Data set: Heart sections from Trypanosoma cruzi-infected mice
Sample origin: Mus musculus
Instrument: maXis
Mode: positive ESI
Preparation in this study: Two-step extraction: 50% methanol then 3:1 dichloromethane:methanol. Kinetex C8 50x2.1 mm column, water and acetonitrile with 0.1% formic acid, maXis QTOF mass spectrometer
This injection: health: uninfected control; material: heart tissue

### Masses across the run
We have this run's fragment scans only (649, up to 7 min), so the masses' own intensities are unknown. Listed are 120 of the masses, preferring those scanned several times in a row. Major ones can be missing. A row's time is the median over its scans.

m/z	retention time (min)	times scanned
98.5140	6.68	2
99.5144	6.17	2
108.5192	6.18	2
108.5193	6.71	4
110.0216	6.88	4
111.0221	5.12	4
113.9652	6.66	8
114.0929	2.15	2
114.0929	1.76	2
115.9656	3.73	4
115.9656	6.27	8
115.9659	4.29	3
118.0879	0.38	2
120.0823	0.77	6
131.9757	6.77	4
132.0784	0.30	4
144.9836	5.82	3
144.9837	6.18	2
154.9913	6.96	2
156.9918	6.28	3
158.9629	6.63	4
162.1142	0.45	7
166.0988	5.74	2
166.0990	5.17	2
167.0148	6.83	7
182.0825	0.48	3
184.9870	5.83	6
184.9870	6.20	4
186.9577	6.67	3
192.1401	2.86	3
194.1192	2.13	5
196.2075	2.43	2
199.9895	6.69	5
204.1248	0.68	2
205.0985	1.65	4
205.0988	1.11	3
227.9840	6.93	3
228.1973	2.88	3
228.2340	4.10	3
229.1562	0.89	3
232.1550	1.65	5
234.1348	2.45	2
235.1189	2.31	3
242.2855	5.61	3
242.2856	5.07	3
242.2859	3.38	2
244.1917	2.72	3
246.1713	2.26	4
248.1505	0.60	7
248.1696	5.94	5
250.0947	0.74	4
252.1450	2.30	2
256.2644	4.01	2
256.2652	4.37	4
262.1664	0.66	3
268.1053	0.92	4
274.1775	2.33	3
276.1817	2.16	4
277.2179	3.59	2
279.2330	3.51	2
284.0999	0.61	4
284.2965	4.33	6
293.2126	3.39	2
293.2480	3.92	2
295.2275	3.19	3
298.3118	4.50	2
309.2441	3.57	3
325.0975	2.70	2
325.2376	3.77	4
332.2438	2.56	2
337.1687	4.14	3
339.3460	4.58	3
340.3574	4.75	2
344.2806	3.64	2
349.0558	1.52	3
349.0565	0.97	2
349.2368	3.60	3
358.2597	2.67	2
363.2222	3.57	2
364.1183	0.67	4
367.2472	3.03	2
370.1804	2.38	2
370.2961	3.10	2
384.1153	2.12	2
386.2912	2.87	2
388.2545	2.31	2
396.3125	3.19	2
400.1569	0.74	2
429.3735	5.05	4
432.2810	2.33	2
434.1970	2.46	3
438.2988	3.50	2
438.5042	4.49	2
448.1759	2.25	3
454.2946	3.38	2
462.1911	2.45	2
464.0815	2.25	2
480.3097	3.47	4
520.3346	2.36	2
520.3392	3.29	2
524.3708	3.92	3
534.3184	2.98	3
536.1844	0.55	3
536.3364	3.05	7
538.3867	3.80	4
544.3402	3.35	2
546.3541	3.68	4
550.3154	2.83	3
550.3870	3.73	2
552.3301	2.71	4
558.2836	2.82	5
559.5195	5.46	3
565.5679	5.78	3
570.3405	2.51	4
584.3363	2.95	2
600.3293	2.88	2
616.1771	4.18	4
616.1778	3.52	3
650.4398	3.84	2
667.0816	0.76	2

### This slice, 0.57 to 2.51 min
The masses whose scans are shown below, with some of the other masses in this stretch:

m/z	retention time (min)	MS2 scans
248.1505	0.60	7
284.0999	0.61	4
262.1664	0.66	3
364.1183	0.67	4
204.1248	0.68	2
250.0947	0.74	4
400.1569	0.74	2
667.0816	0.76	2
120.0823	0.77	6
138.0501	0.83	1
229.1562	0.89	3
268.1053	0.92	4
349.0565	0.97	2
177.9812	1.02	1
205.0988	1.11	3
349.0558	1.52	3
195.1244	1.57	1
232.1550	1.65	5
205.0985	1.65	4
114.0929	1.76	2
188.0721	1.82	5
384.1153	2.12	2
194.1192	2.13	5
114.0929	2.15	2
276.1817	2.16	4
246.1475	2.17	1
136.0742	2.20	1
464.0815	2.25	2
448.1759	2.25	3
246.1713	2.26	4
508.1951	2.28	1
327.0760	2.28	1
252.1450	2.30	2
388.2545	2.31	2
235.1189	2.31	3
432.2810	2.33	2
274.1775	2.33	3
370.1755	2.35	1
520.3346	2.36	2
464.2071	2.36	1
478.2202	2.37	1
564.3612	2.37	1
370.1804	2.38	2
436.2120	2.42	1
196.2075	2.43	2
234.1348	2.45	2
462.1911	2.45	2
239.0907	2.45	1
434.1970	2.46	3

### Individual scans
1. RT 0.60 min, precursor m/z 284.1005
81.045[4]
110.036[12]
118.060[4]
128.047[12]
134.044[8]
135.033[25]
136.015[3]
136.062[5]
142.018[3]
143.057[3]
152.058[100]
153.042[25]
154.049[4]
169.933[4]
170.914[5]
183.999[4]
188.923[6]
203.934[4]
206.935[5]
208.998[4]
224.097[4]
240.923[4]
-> Ion C10H14N5O5+, likely [M+H]+ of C10H13N5O5; structure open.
Structure candidates for C10H13N5O5 [M+H]+, most likely first: Guanosine, Nc1nc2c(ncn2C2OC(CO)C(O)C2O)c(=O)[nH]1 41%; none of these 59%
Fragment ions: 81.045 C4H5N2+; 110.036 C4H4N3O+ (C6H10N2O4 lost); 128.047 C4H6N3O2+ (C6H8N2O3 lost); 153.042 C5H5N4O2+ (C5H9NO3 lost)

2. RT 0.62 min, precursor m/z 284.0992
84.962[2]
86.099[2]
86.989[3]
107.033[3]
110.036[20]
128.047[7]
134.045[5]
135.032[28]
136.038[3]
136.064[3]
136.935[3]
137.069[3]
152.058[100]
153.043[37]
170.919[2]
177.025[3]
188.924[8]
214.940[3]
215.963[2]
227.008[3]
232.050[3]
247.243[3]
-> Ion C10H14N5O5+, likely [M+H]+ of C10H13N5O5; structure open. Likely class: Purine nucleosides.
Structure candidates for C10H13N5O5 [M+H]+, most likely first: Guanosine, Nc1nc2c(ncn2C2OC(CO)C(O)C2O)c(=O)[nH]1 41%; none of these 59%
Fragment ions: 110.036 C4H4N3O+ (C6H10N2O4 lost); 128.047 C4H6N3O2+ (C6H8N2O3 lost)

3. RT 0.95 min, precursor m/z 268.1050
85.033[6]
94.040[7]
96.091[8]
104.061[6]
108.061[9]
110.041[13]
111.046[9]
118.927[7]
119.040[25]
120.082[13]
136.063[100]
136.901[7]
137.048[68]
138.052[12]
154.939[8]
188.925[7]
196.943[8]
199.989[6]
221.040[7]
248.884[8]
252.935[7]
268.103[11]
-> Ion C10H14N5O4+, likely [M+H]+ of C10H13N5O4; structure open. Likely class: Purine nucleosides.
Structure candidates, most likely first: Adenosine, Nc1ncnc2c1ncn2C1OC(CO)C(O)C1O as [M+H]+ 28%; 2-(hydroxymethyl)-5-(2-imino-1H-purin-9-yl)oxolane-3,4-diol, N=c1nc2c(c[nH]1)ncn2C1OC(CO)C(O)C1O as [M+H]+ 5%; N=C1Nc2c(ncn2C2OC(CO)C(O)C2O)C(O)N1 as [M+H-H2O]+ 3%; none of these 64%
Fragment ions: 94.040 C4H4N3+ (C6H10N2O4 lost); 111.046 C6H7O2+ (C4H7N5O2 lost); 120.082 C8H10N+ (C2H4N4O4 lost); 268.103 precursor

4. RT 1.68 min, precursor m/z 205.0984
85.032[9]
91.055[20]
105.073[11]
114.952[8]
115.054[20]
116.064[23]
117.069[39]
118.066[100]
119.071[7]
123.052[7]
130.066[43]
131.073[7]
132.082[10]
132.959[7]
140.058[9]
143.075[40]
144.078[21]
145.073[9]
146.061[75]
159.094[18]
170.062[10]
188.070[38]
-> C11H12N2O2, [M+H]+: Tryptophan or an isomer (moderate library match). NC(Cc1c[nH]c2ccccc12)C(=O)O. Class: Indoles and derivatives.
Fragment ions: 91.055 C7H7+ (C4H6N2O2 lost); 115.054 C9H7+ (C2H6N2O2 lost); 117.069 C9H9+ (C2H4N2O2 lost); 118.066 C8H8N+ (C3H5NO2 lost); 130.066 C9H8N+ (C2H5NO2 lost); 132.082 C9H10N+ (C2H3NO2 lost); 146.061 C9H8NO+ (C2H5NO lost); 188.070 C11H10NO2+ (NH3 lost)

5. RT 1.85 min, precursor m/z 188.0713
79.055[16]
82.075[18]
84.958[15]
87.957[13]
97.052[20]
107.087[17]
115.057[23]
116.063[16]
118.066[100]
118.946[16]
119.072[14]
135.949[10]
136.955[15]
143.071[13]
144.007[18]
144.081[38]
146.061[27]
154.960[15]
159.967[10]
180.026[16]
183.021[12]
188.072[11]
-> The ion is C11H10NO2+.
Fragment ions: 79.055 C6H7+ (C5H3NO2 lost); 118.066 C8H8N+ (C3H2O2 lost); 144.081 C10H10N+ (CO2 lost); 146.061 C9H8NO+ (C2H2O lost); 188.072 precursor

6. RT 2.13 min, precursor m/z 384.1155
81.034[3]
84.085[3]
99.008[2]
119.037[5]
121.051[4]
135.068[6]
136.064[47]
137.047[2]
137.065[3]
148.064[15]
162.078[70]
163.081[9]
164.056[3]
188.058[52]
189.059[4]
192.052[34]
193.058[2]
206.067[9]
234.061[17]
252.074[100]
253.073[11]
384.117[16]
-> C14H17N5O8, seen as [M+H]+. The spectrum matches S-N6-succinyladenosine, O=C(O)CC(Nc1ncnc2c1ncn2C1OC(CO)C(O)C1O)C(=O)O (MSI level 2). Class: Nucleosides, nucleotides, and analogues / Purine nucleosides.
Fragment ions: 162.078 C7H8N5+; 252.074 C9H10N5O4+ (C5H8O4 lost); 384.117 precursor

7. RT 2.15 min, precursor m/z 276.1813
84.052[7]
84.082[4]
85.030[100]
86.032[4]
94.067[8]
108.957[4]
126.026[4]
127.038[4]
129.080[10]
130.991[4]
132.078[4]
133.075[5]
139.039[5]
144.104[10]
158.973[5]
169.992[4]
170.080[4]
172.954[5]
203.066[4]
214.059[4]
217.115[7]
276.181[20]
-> Lipid: CAR 6:0;O (C13H25NO5, [M+H]+).
Fragment ions: 84.082 C5H10N+ (C8H16O5 lost); 85.030 C4H5O2+ (C9H21NO3 lost); 139.039 C7H7O3+; 144.104 C7H14NO2+ (C6H12O3 lost); 276.181 precursor

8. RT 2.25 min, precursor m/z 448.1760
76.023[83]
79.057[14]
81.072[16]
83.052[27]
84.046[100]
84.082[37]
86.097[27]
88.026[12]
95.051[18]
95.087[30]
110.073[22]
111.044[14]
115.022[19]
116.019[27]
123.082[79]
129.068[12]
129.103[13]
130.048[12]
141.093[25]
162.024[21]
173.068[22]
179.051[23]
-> The ion is C18H30N3O8S+. Likely class: Carboxylic acids and derivatives.
Fragment ions: 76.023 C2H6NS+; 81.072 C6H9+; 84.046 C4H6NO+; 84.082 C5H10N+; 86.097 C5H12N+; 95.051 C6H7O+; 95.087 C7H11+; 111.044 C6H7O2+; 115.022 C5H7OS+; 123.082 C8H11O+; 129.068 C10H9+; 129.103 C6H13N2O+; 130.048 C5H8NO3+

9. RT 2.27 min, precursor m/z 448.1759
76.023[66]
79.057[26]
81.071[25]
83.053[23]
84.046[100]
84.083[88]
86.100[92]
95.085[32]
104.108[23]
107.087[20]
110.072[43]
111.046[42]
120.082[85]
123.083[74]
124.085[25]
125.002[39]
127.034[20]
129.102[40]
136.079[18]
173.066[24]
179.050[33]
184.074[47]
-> Fragments with one fitting formula: 111.046 C6H7O2+, 107.087 C8H11+, 104.108 C5H14NO+, 84.046 C4H6NO+, 81.071 C6H9+. Often a marker: 104.108 (choline), 84.046 (glutamate or glutamine fragment); isomers are possible.

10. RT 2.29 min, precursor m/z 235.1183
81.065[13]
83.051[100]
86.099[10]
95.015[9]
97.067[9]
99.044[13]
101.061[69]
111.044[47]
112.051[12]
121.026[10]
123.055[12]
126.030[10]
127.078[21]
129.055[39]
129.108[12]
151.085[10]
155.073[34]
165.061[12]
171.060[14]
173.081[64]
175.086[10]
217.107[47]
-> [M+H]+ of C10H18O6; best candidate, uncertain: bis(2-hydroxyethyl) hexanedioate, O=C(CCCCC(=O)OCCO)OCCO. Likely class: Fatty Acyls.
Structure candidates for C10H18O6 [M+H]+, most likely first: bis(2-hydroxyethyl) hexanedioate, O=C(CCCCC(=O)OCCO)OCCO 66%; none of these 34%
Fragment ions: 83.051 C5H7O+ (C5H12O5 lost); 99.044 C5H7O2+ (C5H12O4 lost); 101.061 C5H9O2+ (C5H10O4 lost); 111.044 C6H7O2+; 129.055 C6H9O3+ (C4H10O3 lost); 173.081 C8H13O4+ (C2H6O2 lost); 217.107 C10H17O5+ (H2O lost)

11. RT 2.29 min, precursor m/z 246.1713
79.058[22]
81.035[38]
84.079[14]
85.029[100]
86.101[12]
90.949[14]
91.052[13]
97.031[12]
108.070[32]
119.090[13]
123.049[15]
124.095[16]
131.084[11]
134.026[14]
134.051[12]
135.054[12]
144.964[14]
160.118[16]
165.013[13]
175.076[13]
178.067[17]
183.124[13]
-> Tentative composition C12H24NO4+. Some main peaks are unassigned, so the spectrum may be mixed.

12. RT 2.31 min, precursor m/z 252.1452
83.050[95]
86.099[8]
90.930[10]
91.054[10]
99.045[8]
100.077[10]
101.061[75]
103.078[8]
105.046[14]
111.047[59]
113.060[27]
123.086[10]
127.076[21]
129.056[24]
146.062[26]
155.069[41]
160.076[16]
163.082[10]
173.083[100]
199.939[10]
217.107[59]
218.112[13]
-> Comes out with scan 10, and the two masses fit one molecule, C10H18O6, as [M+H]+ there and [M+NH4]+ here. The ion is then C10H22NO6+.
Fragment ions: 83.050 C5H7O+; 91.054 C7H7+; 99.045 C5H7O2+; 101.061 C5H9O2+ (C5H13NO4 lost); 113.060 C6H9O2+; 127.076 C7H11O2+; 129.056 C6H9O3+; 217.107 C10H17O5+ (H2O + NH3 lost)

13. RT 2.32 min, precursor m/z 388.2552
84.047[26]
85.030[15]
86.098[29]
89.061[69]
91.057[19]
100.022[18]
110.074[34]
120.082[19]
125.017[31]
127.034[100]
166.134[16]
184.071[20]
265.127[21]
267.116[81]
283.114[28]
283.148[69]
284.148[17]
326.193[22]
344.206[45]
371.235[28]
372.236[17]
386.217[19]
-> The ion is C16H38NO9+. A better scan would help confirm this. Some main peaks are unassigned, so the spectrum may be mixed.

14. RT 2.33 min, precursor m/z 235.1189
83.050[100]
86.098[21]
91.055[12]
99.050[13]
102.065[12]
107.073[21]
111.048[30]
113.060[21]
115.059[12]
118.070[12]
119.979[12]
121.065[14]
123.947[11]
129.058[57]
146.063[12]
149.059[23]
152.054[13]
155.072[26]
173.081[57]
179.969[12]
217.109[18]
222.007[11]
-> Losses from the precursor: H2O to 217.109. Fragments with one fitting formula: 102.065 C3H8N3O+, 86.098 C5H12N+. Often a marker: 86.098 (leucine or isoleucine immonium); isomers are possible. Candidate ion formulas, none certain: C11H15N4O2+, score 0.34. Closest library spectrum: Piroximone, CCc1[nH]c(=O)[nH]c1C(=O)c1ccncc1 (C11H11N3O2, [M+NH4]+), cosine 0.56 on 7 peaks; too weak to name it.

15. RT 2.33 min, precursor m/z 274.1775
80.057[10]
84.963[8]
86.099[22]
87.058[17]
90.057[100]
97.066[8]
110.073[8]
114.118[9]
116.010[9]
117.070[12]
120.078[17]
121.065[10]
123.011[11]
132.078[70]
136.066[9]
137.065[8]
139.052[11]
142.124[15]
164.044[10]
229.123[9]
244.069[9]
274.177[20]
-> Tentative composition C12H24N3O4+. Likely class: Carboxylic acids and derivatives. A better scan would help confirm this.
Fragment ions: 90.057 C3H8NO2+ (C9H16N2O2 lost); 97.066 C6H9O+ (C6H15N3O3 lost); 117.070 C9H9+; 121.065 C8H9O+; 139.052 C6H7N2O2+; 142.124 C8H16NO+ (C4H8N2O3 lost); 274.177 precursor

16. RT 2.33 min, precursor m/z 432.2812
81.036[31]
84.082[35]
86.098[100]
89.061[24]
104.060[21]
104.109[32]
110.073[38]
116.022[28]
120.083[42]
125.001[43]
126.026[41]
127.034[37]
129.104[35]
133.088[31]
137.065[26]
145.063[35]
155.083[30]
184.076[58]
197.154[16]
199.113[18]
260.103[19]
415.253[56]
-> Losses from the precursor: NH3 to 415.253. Fragments with one fitting formula: 129.104 C6H13N2O+, 89.061 C4H9O2+, 84.082 C5H10N+. Often a marker: 89.061 (polyethylene glycol unit), 84.082 (lysine or pipecolate immonium); isomers are possible.

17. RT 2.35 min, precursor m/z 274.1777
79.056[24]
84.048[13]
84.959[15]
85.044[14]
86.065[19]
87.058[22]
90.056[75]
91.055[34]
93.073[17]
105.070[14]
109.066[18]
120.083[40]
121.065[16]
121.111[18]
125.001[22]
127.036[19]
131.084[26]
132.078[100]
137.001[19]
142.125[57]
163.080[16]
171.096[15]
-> Tentative composition C12H24N3O4+. A better scan would help confirm this. Some main peaks are unassigned, so the spectrum may be mixed.

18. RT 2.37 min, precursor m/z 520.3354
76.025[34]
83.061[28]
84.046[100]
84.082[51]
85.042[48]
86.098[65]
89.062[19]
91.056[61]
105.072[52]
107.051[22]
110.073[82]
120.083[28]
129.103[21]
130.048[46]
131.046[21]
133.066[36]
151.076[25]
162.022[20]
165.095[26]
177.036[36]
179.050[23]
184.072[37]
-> Fragments with one fitting formula: 84.082 C5H10N+, 83.061 C4H7N2+. Often a marker: 84.082 (lysine or pipecolate immonium); isomers are possible.

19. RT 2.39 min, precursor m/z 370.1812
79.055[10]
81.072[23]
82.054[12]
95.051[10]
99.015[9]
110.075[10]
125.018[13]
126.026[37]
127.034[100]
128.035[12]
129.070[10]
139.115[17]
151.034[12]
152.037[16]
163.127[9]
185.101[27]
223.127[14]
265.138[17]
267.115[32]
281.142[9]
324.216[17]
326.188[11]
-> Fragments with one fitting formula: 129.070 C10H9+, 79.055 C6H7+.

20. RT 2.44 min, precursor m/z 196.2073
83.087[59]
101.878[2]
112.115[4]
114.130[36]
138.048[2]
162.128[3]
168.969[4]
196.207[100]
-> The ion is C13H26N+. A better scan would help confirm this.

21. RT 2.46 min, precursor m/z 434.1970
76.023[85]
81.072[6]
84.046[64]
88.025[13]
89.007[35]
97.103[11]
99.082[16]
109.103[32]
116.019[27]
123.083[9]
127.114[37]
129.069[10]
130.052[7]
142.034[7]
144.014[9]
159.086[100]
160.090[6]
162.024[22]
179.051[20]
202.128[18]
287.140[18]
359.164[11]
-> Ion C18H32N3O7S+, likely [M+H]+ of C18H31N3O7S; structure open. Likely class: Carboxylic acids and derivatives.
Structure candidates for C18H31N3O7S [M+H]+, most likely first: CCCCCC(=O)CCSCC(NC(=O)CCC(N)C(=O)O)C(=O)NCC(=O)O (in silico) 21%; none of these 79%
Fragment ions: 76.023 C2H6NS+; 89.007 C3H5OS+; 99.082 C6H11O+; 109.103 C8H13+; 129.069 C10H9+; 130.052 C5H8NO3+; 159.086 C8H15OS+; 162.024 C5H8NO3S+; 179.051 C13H7O+; 202.128 C10H20NOS+; 359.164 C16H27N2O5S+ (C2H5NO2 lost)

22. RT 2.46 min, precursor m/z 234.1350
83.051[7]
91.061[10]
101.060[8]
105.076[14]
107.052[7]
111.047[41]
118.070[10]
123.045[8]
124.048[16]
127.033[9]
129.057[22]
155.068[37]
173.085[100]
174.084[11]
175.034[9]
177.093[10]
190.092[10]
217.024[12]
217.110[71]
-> The ion is C10H20NO5+. A better scan would help confirm this. Some main peaks are unassigned, so the spectrum may be mixed.

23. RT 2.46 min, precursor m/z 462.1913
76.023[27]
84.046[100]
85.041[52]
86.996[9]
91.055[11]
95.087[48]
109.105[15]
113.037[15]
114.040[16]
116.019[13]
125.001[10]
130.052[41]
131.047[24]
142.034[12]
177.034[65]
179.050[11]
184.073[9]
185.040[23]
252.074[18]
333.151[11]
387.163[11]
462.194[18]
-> Ion C19H32N3O8S+, likely [M+H]+ of C19H31N3O8S; structure open.
Fragment ions: 76.023 C2H6NS+; 85.041 C3H5N2O+; 91.055 C7H7+; 95.087 C7H11+; 113.037 C9H5+; 462.194 precursor

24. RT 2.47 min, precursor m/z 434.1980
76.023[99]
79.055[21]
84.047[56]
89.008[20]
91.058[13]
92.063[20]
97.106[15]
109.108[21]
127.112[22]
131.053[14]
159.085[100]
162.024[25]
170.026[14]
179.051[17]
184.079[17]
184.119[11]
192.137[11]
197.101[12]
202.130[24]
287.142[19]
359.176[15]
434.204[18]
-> Ion C18H32N3O7S+, likely [M+H]+ of C18H31N3O7S; structure open. Likely class: Carboxylic acids and derivatives. A better scan would help confirm this.
Structure candidates for C18H31N3O7S [M+H]+, most likely first: CCCCCC(=O)CCSCC(NC(=O)CCC(N)C(=O)O)C(=O)NCC(=O)O (in silico) 19%; none of these 81%
Fragment ions: 79.055 C6H7+; 91.058 C4H11S+; 127.112 C8H15O+; 131.053 C6H11OS+; 159.085 C8H15OS+; 162.024 C5H8NO3S+; 170.026 C7H8NO2S+; 179.051 C13H7O+; 184.079 C9H14NOS+; 192.137 C12H18NO+

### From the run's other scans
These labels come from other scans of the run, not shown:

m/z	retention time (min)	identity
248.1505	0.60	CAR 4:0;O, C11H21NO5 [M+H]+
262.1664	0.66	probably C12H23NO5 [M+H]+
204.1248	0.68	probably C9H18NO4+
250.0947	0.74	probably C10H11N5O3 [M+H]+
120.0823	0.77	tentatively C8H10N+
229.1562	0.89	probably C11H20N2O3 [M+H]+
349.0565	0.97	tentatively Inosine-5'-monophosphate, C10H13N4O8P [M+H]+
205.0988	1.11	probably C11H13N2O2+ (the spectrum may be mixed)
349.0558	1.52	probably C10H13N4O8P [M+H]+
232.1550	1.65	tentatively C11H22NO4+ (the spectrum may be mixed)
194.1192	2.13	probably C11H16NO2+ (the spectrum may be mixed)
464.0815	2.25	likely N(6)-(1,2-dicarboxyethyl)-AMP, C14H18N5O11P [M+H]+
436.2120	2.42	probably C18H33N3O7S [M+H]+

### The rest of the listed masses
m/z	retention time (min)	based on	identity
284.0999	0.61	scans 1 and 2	probably C10H13N5O5 [M+H]+
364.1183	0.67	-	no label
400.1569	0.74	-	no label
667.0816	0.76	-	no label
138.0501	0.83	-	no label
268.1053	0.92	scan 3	probably C10H13N5O4 [M+H]+
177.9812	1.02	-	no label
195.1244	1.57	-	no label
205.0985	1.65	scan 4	tentatively Tryptophan or an isomer, C11H12N2O2 [M+H]+
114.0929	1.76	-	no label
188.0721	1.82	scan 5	C11H10NO2+
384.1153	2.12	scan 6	putatively S-N6-succinyladenosine, C14H17N5O8 [M+H]+
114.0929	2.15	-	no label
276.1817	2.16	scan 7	CAR 6:0;O, C13H25NO5 [M+H]+
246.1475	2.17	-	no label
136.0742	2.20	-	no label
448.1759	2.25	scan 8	C18H30N3O8S+
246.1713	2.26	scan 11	tentatively C12H24NO4+ (the spectrum may be mixed)
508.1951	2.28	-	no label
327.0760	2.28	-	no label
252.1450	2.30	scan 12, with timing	probably [M+NH4]+ of the molecule that gives 235.1189 (tentatively bis(2-hydroxyethyl) hexanedioate), usually a lab contaminant
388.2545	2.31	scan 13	probably C16H38NO9+ (the spectrum may be mixed), in a PEG-type series, so probably a contaminant
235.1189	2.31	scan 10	tentatively bis(2-hydroxyethyl) hexanedioate, C10H18O6 [M+H]+, usually a lab contaminant
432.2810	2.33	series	likely an ethoxylated polymer, in a series with steps of C2H4O
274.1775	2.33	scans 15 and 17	tentatively C12H24N3O4+
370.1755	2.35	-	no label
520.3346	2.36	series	likely an ethoxylated polymer, in a series with steps of C2H4O
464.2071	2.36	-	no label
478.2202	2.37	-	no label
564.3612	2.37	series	likely an ethoxylated polymer, in a series with steps of C2H4O
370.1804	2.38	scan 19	no label
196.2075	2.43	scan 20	probably C13H26N+
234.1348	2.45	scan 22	probably C10H20NO5+ (the spectrum may be mixed)
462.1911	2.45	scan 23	probably C19H31N3O8S [M+H]+
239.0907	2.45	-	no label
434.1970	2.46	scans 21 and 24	probably C18H31N3O7S [M+H]+

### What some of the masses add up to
- At 2.31 min, 2 masses probably come from one molecule, tentatively bis(2-hydroxyethyl) hexanedioate (C10H18O6), usually a lab contaminant: 235.1189 [M+H]+ and 252.1450 [M+NH4]+.